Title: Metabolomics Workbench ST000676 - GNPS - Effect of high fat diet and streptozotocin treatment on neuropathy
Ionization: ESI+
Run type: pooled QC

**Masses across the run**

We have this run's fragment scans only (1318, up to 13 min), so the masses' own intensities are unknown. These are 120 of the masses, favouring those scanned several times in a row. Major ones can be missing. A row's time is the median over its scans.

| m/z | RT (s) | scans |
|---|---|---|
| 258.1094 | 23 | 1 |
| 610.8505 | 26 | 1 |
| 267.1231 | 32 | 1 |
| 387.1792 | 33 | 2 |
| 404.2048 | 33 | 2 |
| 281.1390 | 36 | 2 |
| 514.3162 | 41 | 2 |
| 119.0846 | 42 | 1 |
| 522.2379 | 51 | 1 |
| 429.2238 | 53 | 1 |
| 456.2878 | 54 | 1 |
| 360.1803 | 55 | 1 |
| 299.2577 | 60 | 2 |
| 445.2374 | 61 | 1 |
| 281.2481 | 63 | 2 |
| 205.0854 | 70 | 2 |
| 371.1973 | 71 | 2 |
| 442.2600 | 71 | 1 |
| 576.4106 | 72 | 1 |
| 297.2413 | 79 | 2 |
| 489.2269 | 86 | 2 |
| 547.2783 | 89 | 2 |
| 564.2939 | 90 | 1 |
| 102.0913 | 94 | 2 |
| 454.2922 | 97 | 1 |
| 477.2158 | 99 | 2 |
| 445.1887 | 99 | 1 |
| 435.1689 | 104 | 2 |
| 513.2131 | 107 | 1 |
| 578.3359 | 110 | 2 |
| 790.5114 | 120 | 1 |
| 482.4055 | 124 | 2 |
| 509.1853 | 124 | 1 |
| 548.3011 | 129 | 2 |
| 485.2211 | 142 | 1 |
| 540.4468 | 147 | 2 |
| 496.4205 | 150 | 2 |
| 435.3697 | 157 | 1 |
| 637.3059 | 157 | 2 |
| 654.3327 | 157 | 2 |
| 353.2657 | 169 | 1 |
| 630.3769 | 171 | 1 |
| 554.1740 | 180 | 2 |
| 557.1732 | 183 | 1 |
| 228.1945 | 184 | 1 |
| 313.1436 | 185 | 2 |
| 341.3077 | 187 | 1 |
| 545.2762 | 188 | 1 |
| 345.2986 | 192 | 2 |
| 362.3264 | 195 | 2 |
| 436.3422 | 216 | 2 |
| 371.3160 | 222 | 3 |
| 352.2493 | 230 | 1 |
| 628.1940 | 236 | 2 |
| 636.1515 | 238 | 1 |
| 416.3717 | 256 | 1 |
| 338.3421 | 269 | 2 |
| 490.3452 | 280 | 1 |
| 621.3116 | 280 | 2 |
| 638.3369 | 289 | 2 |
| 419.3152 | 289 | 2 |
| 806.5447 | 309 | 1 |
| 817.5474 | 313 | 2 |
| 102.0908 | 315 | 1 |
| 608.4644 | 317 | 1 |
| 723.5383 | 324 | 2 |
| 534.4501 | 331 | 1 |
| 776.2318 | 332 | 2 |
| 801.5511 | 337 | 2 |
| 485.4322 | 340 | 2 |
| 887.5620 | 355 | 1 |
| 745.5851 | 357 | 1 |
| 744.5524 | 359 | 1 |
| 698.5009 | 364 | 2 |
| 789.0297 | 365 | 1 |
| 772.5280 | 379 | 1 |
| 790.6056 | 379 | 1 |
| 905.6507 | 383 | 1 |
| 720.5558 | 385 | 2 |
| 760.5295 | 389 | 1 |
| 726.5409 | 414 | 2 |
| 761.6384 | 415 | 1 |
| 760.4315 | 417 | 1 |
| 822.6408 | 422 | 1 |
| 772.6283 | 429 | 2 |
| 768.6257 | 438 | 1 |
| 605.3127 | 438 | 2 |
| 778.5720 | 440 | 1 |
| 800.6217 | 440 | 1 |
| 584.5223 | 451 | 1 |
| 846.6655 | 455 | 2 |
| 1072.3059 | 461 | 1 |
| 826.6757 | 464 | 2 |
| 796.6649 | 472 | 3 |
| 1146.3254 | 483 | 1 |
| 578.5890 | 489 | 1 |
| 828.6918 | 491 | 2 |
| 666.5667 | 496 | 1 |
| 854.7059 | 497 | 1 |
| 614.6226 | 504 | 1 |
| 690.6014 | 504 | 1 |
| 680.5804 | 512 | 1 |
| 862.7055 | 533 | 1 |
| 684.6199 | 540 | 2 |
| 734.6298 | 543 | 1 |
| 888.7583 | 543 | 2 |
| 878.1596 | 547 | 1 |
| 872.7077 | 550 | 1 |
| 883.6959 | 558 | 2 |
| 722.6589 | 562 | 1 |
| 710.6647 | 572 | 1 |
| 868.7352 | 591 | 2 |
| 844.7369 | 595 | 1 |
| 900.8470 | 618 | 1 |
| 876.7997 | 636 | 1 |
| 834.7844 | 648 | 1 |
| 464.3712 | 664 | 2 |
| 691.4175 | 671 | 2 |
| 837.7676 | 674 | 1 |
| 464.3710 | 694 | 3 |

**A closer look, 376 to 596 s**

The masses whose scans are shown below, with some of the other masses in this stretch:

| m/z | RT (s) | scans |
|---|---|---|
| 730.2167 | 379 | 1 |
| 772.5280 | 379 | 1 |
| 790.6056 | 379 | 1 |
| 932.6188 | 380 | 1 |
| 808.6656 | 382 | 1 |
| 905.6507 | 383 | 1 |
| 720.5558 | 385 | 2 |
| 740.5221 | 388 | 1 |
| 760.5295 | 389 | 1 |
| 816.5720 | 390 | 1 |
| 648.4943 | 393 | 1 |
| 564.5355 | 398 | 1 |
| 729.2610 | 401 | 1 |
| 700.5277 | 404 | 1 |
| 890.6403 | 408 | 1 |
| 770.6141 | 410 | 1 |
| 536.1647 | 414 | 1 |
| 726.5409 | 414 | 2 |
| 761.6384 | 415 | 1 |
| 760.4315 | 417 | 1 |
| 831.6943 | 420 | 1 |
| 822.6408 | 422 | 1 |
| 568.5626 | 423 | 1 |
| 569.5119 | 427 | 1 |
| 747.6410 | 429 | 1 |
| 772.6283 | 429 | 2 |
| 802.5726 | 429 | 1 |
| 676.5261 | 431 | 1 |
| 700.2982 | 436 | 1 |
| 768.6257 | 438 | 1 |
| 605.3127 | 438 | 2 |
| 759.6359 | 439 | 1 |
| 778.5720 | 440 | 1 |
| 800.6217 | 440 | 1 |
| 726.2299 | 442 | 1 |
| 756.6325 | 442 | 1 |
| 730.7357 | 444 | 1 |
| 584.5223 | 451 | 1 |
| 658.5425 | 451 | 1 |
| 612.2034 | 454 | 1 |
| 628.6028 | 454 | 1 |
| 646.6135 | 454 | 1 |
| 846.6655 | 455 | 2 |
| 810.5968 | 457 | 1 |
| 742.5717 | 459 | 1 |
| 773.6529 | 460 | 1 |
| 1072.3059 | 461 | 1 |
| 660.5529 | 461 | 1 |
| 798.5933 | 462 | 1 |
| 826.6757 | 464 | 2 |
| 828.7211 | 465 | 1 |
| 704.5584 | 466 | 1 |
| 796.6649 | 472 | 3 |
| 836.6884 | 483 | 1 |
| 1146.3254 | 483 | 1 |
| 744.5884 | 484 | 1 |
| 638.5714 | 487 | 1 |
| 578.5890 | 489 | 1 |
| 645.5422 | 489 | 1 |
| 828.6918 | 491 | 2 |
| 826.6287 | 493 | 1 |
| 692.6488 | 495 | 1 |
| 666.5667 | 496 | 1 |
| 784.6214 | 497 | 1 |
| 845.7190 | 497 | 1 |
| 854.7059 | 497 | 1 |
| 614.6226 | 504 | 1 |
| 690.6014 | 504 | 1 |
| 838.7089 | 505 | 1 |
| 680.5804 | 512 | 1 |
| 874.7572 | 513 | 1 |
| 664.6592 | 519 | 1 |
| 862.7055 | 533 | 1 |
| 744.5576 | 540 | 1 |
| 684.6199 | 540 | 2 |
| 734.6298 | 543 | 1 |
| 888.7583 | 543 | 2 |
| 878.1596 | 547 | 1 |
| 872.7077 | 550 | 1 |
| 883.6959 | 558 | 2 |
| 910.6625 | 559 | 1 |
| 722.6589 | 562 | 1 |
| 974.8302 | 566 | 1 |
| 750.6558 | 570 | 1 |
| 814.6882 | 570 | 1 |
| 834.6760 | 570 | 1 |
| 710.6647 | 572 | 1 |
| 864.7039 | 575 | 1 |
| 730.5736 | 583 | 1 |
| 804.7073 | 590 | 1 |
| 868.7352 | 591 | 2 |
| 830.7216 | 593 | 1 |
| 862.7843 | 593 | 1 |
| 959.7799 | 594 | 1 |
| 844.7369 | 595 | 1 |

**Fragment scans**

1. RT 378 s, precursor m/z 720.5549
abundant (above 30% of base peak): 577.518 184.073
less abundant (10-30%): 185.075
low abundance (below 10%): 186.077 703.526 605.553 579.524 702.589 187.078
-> Ion formula C39H79NO8P+; adduct and structure open.
Fragment ions: m/z 703.526 C39H76O8P+ (loss of NH3); m/z 577.518 C37H69O4+; m/z 184.073 C5H15NO4P+

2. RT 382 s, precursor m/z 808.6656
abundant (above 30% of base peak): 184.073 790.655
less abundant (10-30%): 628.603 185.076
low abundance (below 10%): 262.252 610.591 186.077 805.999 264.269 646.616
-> Losses from the precursor: H2O to 790.655, C6H12O6 to 628.603. No confident formula. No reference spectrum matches.

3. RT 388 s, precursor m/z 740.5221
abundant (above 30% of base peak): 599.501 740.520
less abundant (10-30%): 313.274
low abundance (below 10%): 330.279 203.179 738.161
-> PE 36:4, C41H74NO8P, [M+H]+; phosphatidylethanolamine by its class-specific fragments. Sum composition; the individual chains are not resolved.
Fragment ions: m/z 740.520 C41H75NO8P+ precursor; m/z 599.501 C39H67O4+ (loss of C2H8NO4P); m/z 313.274 C19H37O3+

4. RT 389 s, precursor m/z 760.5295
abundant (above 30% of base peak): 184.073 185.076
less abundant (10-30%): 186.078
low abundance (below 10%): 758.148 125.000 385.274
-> [M+H]+ of PC O-36:8, C44H74NO7P (rule-based lipid annotation).
Fragment ions: m/z 184.073 C5H15NO4P+

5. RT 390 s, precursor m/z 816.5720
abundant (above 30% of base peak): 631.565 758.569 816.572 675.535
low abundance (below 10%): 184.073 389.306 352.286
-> Level 3: PS 38:2 | C44H82NO10P | [M+H]+. Sum composition; the individual chains are not resolved.
Fragment ions: m/z 816.572 C44H83NO10P+ precursor; m/z 758.569 C42H81NO8P+ (loss of C2H2O2); m/z 631.565 C41H75O4+ (loss of C3H8NO6P)

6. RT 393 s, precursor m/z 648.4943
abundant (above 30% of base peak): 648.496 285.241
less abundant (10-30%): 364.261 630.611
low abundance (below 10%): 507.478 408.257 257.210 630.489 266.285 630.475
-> Ion C35H71NO7P+, likely [M+H]+ of C35H70NO7P; structure open.
Fragment ions: m/z 648.496 C35H71NO7P+ precursor; m/z 507.478 C33H63O3+ (loss of C2H8NO4P); m/z 364.261 C18H39NO4P+; m/z 285.241 C17H33O3+; m/z 266.285 C18H36N+; m/z 257.210 C15H29O3+

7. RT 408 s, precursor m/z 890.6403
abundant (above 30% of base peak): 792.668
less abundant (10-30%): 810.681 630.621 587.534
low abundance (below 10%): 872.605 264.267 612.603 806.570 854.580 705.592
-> Ion C48H92NO11S+, likely [M+H]+ of C48H91NO11S; structure open. Likely class: Sphingolipids.
Fragment ions: m/z 810.681 C48H92NO8+ (loss of SO3); m/z 792.668 C48H90NO7+ (loss of H2O4S); m/z 630.621 C42H80NO2+; m/z 264.267 C18H34N+

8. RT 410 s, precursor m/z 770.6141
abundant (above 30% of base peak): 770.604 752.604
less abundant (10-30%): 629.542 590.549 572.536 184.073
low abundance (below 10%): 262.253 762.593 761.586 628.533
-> Ion C44H84NO9+, likely [M+H]+ of C44H83NO9; structure open. Likely class: Sphingolipids.
Fragment ions: m/z 770.604 C44H84NO9+ precursor; m/z 752.604 C44H82NO8+ (loss of H2O); m/z 590.549 C38H72NO3+ (loss of C6H12O6); m/z 262.253 C18H32N+

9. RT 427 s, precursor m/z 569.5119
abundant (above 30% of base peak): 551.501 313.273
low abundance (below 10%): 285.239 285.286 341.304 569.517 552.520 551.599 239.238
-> Ion formula C35H69O5+; adduct and structure open.
Fragment ions: m/z 569.517 C35H69O5+ precursor; m/z 551.501 C35H67O4+ (loss of H2O); m/z 313.273 C19H37O3+

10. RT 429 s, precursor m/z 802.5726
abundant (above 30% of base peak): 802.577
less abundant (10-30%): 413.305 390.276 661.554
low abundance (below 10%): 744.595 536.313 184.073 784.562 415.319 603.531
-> Ion formula C47H81NO7P+; adduct and structure open. Likely class: Glycerophospholipids.
Fragment ions: m/z 802.577 C47H81NO7P+ precursor; m/z 784.562 C47H79NO6P+ (loss of H2O); m/z 661.554 C45H73O3+ (loss of C2H8NO4P); m/z 603.531 C39H71O4+ (loss of C8H10NO3P); m/z 536.313 C29H47NO6P+; m/z 415.319 C27H43O3+; m/z 413.305 C27H41O3+; m/z 390.276 C20H41NO4P+; m/z 184.073 C5H15NO4P+

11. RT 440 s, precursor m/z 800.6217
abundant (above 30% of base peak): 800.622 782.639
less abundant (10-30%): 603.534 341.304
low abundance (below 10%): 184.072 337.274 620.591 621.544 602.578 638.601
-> Lipid: MGDG 18:0_18:2 (C45H82O10, [M+NH4]+).
Fragment ions: m/z 800.622 C45H86NO10+ precursor; m/z 638.601 C44H78O2+•; m/z 621.544 C39H73O5+ (loss of C6H13NO5); m/z 620.591 C44H76O+•; m/z 603.534 C39H71O4+ (loss of C6H15NO6); m/z 602.578 C44H74+•; m/z 341.304 C21H41O3+; m/z 337.274 C21H37O3+

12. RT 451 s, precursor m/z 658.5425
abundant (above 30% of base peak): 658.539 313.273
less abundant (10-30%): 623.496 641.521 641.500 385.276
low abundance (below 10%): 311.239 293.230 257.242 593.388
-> Tentative composition C41H72NO5+.
Fragment ions: m/z 658.539 C41H72NO5+ precursor; m/z 313.273 C19H37O3+; m/z 293.230 C15H33O5+

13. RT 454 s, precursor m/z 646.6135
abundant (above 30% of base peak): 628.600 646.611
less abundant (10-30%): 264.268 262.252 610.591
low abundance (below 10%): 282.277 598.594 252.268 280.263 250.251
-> Ion formula C42H80NO3+; adduct and structure open. Likely class: Sphingolipids.
Fragment ions: m/z 646.611 C42H80NO3+ precursor; m/z 628.600 C42H78NO2+ (loss of H2O); m/z 610.591 C42H76NO+ (loss of 2 H2O); m/z 264.268 C18H34N+; m/z 262.252 C18H32N+

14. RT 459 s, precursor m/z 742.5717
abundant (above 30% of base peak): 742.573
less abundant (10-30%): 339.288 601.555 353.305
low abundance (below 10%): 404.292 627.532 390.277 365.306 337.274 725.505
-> Ion formula C42H81NO7P+; adduct and structure open. Likely class: Glycerophospholipids.
Fragment ions: m/z 742.573 C42H81NO7P+ precursor; m/z 627.532 C41H71O4+; m/z 601.555 C40H73O3+ (loss of C2H8NO4P); m/z 365.306 C23H41O3+; m/z 353.305 C22H41O3+; m/z 339.288 C21H39O3+; m/z 337.274 C21H37O3+

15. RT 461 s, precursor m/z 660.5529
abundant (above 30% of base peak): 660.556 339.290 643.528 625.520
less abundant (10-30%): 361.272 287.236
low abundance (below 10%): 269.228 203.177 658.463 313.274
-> Ion formula C41H74NO5+; adduct and structure open. Likely class: Glycerolipids.
Fragment ions: m/z 660.556 C41H74NO5+ precursor; m/z 643.528 C41H71O5+ (loss of NH3); m/z 625.520 C41H69O4+ (loss of H2O + NH3); m/z 361.272 C23H37O3+; m/z 339.290 C21H39O3+; m/z 287.236 C20H31O+; m/z 269.228 C20H29+

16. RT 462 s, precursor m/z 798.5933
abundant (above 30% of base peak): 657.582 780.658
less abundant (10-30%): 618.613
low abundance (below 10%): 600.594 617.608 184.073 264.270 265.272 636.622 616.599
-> Lipid PE 40:3 (C45H84NO8P, [M+H]+); chains and positions are not fixed.
Fragment ions: m/z 657.582 C43H77O4+ (loss of C2H8NO4P); m/z 600.594 C37H78NO4+ (loss of C8H7O4P); m/z 264.270 C18H34N+; m/z 184.073 C5H15NO4P+

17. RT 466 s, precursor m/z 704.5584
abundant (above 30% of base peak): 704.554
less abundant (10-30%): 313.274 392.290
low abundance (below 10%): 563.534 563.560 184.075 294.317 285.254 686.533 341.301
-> Ion formula C39H79NO7P+; adduct and structure open.
Fragment ions: m/z 704.554 C39H79NO7P+ precursor; m/z 392.290 C20H43NO4P+; m/z 313.274 C19H37O3+; m/z 294.317 C20H40N+; m/z 184.075 C12H10NO+

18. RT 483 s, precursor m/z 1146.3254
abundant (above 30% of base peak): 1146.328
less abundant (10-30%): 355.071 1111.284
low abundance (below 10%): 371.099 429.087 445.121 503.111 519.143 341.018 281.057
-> Likely siloxane background ion.

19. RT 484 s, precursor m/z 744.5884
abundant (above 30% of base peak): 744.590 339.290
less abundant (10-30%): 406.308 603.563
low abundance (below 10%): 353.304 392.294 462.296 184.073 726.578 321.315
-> Ion formula C42H83NO7P+; adduct and structure open. Likely class: Glycerophospholipids.
Fragment ions: m/z 744.590 C42H83NO7P+ precursor; m/z 726.578 C42H81NO6P+ (loss of H2O); m/z 462.296 C23H45NO6P+; m/z 353.304 C22H41O3+; m/z 339.290 C21H39O3+; m/z 184.073 C5H15NO4P+

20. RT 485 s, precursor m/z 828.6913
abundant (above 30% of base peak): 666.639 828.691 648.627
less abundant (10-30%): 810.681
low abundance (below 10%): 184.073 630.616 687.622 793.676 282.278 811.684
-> Ion C48H94NO9+, likely [M+H]+ of C48H93NO9; structure open.
Fragment ions: m/z 828.691 C48H94NO9+ precursor; m/z 810.681 C48H92NO8+ (loss of H2O); m/z 666.639 C42H84NO4+ (loss of C6H10O5); m/z 648.627 C42H82NO3+ (loss of C6H12O6); m/z 630.616 C42H80NO2+ (loss of C6H14O7)

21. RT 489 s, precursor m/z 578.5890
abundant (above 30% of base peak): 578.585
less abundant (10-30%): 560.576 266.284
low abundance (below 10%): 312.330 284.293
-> Ion formula C38H76NO2+; adduct and structure open.
Fragment ions: m/z 578.585 C38H76NO2+ precursor; m/z 560.576 C38H74NO+ (loss of H2O); m/z 266.284 C18H36N+

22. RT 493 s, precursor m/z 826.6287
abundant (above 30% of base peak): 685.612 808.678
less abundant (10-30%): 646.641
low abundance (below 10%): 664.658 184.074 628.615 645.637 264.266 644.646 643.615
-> Ion formula C47H89NO8P+; adduct and structure open. Likely class: Glycerophospholipids.
Fragment ions: m/z 685.612 C45H81O4+ (loss of C2H8NO4P); m/z 664.658 C43H86NO3+ (loss of C4H3O5P); m/z 184.074 C5H15NO4P+

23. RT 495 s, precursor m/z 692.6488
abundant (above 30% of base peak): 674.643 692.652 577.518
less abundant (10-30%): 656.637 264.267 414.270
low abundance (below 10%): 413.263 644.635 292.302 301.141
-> Likely inorganic or metal-containing ion.

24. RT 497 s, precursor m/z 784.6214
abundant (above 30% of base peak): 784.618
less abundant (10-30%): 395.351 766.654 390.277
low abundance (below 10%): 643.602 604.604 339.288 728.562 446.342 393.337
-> Ion formula C45H87NO7P+; adduct and structure open.
Fragment ions: m/z 784.618 C45H87NO7P+ precursor; m/z 728.562 C41H79NO7P+ (loss of C4H8); m/z 643.602 C43H79O3+ (loss of C2H8NO4P); m/z 604.604 C40H78NO2+ (loss of C5H9O5P); m/z 446.342 C24H49NO4P+; m/z 395.351 C25H47O3+; m/z 393.337 C25H45O3+; m/z 339.288 C21H39O3+

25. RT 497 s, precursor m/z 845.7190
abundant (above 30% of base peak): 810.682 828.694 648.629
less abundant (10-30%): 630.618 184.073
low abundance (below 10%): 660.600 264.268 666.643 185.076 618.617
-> Ion C48H97N2O9+, likely [M+NH4]+ of C48H93NO9; structure open.
Fragment ions: m/z 828.694 C48H94NO9+ (loss of NH3); m/z 810.682 C48H92NO8+ (loss of H2O + NH3); m/z 648.629 C42H82NO3+ (loss of C6H15NO6); m/z 264.268 C18H34N+

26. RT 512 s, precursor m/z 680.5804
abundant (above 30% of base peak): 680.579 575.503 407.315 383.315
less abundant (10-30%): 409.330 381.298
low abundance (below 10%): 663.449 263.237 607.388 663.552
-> Ion C41H78NO6+, likely [M+NH4]+ of C41H74O6; structure open.
Fragment ions: m/z 680.579 C41H78NO6+ precursor; m/z 575.503 C37H67O4+ (loss of C4H11NO2); m/z 409.330 C25H45O4+; m/z 407.315 C25H43O4+; m/z 383.315 C23H43O4+; m/z 381.298 C23H41O4+; m/z 263.237 C18H31O+

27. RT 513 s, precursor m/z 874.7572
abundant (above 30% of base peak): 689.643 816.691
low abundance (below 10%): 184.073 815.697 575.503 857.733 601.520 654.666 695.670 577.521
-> Tentative composition C58H100NO4+. This ion alone may not settle the call.
Fragment ions: m/z 689.643 C45H85O4+ (loss of C13H15N)

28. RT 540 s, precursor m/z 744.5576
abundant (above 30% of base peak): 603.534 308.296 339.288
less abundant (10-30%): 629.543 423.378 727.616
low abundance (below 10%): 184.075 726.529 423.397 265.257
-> Tentative composition C41H79NO8P+.
Fragment ions: m/z 603.534 C39H71O4+ (loss of C2H8NO4P); m/z 339.288 C21H39O3+; m/z 308.296 C20H38NO+; m/z 184.075 C12H10NO+

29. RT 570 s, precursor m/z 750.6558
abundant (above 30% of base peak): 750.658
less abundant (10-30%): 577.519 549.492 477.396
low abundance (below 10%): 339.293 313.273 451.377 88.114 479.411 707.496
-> Tentative composition C46H88NO6+. A better scan would help confirm this.
Fragment ions: m/z 750.658 C46H88NO6+ precursor; m/z 577.519 C37H69O4+ (loss of C9H19NO2); m/z 479.411 C30H55O4+; m/z 477.396 C30H53O4+; m/z 451.377 C28H51O4+; m/z 339.293 C24H37N+•; m/z 313.273 C19H37O3+

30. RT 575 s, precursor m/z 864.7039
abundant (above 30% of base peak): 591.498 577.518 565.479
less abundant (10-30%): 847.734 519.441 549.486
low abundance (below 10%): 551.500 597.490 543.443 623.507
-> Tentative composition C55H94NO6+.
Fragment ions: m/z 597.490 C39H65O4+; m/z 591.498 C37H67O5+; m/z 577.518 C37H69O4+; m/z 565.479 C35H65O5+; m/z 551.500 C35H67O4+; m/z 549.486 C35H65O4+; m/z 519.441 C33H59O4+

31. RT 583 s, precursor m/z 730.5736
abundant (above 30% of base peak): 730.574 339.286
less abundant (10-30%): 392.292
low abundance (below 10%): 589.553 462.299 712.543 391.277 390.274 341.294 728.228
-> Ion formula C41H81NO7P+; adduct and structure open.

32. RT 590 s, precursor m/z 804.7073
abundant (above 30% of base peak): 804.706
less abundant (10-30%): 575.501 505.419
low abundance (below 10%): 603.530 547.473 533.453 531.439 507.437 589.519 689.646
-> Ion formula C50H94NO6+; adduct and structure open. Likely class: Glycerolipids.
Fragment ions: m/z 804.706 C50H94NO6+ precursor; m/z 603.530 C39H71O4+; m/z 589.519 C38H69O4+; m/z 575.501 C37H67O4+; m/z 547.473 C35H63O4+; m/z 533.453 C34H61O4+; m/z 531.439 C34H59O4+; m/z 507.437 C32H59O4+

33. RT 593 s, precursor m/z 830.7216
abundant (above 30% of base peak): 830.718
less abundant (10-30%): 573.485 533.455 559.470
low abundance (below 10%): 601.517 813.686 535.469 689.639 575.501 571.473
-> Ion formula C52H96NO6+; adduct and structure open. Likely class: Glycerolipids.
Fragment ions: m/z 830.718 C52H96NO6+ precursor; m/z 689.639 C45H85O4+ (loss of C7H11NO2); m/z 601.517 C39H69O4+; m/z 575.501 C37H67O4+; m/z 573.485 C37H65O4+; m/z 571.473 C37H63O4+; m/z 559.470 C36H63O4+; m/z 535.469 C34H63O4+; m/z 533.455 C34H61O4+

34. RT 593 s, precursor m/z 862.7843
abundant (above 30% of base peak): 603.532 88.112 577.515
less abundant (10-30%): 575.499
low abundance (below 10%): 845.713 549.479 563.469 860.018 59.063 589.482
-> Ion formula C54H104NO6+; adduct and structure open. Likely class: Glycerolipids.
Fragment ions: m/z 603.532 C39H71O4+; m/z 577.515 C37H69O4+

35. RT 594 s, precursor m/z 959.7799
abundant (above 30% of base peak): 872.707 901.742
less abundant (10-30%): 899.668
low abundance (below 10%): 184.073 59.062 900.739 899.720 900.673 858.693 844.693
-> Ion formula C61H103N2O6+; adduct and structure open. This ion alone may not settle the call.
Fragment ions: m/z 901.742 C58H97N2O5+ (loss of C3H6O); m/z 872.707 C57H94NO5+ (loss of C4H9NO)

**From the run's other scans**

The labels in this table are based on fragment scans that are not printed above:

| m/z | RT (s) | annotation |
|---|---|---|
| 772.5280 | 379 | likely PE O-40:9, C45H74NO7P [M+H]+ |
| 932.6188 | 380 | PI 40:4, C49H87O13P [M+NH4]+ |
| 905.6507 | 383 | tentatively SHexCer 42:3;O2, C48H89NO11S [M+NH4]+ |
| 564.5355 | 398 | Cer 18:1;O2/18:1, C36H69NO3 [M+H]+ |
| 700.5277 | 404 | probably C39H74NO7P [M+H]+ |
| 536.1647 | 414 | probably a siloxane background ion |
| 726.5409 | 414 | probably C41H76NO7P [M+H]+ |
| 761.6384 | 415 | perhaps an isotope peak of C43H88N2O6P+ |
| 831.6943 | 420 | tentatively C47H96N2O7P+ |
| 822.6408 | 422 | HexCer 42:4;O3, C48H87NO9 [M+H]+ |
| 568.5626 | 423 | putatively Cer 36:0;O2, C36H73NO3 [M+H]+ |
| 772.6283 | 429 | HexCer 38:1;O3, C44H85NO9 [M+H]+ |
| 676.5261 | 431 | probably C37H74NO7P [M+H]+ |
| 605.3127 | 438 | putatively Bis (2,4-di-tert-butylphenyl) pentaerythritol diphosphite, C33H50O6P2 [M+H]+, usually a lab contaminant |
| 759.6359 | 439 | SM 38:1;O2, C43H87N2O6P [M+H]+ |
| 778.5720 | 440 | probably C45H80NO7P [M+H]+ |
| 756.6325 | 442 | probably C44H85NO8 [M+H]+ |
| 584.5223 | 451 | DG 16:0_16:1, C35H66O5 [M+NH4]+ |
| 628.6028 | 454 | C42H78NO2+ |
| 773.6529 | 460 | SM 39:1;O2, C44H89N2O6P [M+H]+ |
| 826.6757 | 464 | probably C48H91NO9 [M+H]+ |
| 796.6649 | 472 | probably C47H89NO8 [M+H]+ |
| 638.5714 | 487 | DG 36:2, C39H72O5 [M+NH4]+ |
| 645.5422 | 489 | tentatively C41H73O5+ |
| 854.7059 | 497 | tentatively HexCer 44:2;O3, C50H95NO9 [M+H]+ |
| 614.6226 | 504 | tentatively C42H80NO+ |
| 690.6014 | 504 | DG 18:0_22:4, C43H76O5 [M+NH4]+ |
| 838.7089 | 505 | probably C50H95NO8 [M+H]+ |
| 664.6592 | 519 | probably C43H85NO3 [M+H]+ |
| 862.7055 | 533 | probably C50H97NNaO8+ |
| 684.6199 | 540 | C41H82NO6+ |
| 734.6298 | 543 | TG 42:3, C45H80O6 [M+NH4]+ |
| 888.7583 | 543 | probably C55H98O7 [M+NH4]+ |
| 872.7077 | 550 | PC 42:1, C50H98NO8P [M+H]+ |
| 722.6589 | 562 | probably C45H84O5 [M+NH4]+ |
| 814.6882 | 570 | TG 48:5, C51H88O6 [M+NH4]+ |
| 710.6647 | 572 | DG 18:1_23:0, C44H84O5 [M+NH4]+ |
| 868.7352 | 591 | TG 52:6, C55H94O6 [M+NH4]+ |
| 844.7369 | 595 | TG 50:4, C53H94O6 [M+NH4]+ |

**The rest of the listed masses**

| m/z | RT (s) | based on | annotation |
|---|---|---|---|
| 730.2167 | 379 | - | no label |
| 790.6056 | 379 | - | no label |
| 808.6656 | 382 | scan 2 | no label |
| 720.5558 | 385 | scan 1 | C39H79NO8P+ |
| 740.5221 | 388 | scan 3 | PE 36:4, C41H74NO8P [M+H]+ |
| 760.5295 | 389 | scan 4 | PC O-36:8, C44H74NO7P [M+H]+ |
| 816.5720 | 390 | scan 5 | PS 38:2, C44H82NO10P [M+H]+ |
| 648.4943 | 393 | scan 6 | probably C35H70NO7P [M+H]+ |
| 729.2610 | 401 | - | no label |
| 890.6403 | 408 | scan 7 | probably C48H91NO11S [M+H]+ |
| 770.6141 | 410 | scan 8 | probably C44H83NO9 [M+H]+ |
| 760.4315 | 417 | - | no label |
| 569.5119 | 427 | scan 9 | C35H69O5+ |
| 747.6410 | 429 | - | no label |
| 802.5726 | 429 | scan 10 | C47H81NO7P+ |
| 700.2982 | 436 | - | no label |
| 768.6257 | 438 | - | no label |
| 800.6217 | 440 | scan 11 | MGDG 18:0_18:2, C45H82O10 [M+NH4]+ |
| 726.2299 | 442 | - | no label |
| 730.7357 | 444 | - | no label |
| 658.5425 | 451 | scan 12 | tentatively C41H72NO5+ |
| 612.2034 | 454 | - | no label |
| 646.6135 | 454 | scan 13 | C42H80NO3+ |
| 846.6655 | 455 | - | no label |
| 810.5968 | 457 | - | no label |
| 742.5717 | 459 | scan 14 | C42H81NO7P+ |
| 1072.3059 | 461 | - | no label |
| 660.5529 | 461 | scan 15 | C41H74NO5+ |
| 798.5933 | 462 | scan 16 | PE 40:3, C45H84NO8P [M+H]+ |
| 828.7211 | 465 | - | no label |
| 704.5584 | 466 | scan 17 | C39H79NO7P+ |
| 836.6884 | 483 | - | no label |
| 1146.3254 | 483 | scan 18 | probably a siloxane background ion |
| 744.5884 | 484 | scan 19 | C42H83NO7P+ |
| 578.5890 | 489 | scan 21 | C38H76NO2+ |
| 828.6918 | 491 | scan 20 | probably C48H93NO9 [M+H]+ |
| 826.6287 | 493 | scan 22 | C47H89NO8P+ |
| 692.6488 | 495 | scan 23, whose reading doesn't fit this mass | no label |
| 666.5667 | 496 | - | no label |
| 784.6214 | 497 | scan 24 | C45H87NO7P+ |
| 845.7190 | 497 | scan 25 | probably C48H93NO9 [M+NH4]+ |
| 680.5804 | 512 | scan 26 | probably C41H74O6 [M+NH4]+ |
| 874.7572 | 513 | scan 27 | tentatively C58H100NO4+ |
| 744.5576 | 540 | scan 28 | tentatively C41H79NO8P+ |
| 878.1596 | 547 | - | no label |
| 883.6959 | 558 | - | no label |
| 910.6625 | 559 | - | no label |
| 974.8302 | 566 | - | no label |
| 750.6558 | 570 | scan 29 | tentatively C46H88NO6+ |
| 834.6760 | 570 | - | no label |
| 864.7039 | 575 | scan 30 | tentatively C55H94NO6+ |
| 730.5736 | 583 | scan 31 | probably C41H81NO7P+ |
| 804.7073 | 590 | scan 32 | C50H94NO6+ |
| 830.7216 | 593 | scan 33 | C52H96NO6+ |
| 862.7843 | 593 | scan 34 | C54H104NO6+ |
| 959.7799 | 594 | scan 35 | probably C61H103N2O6+ |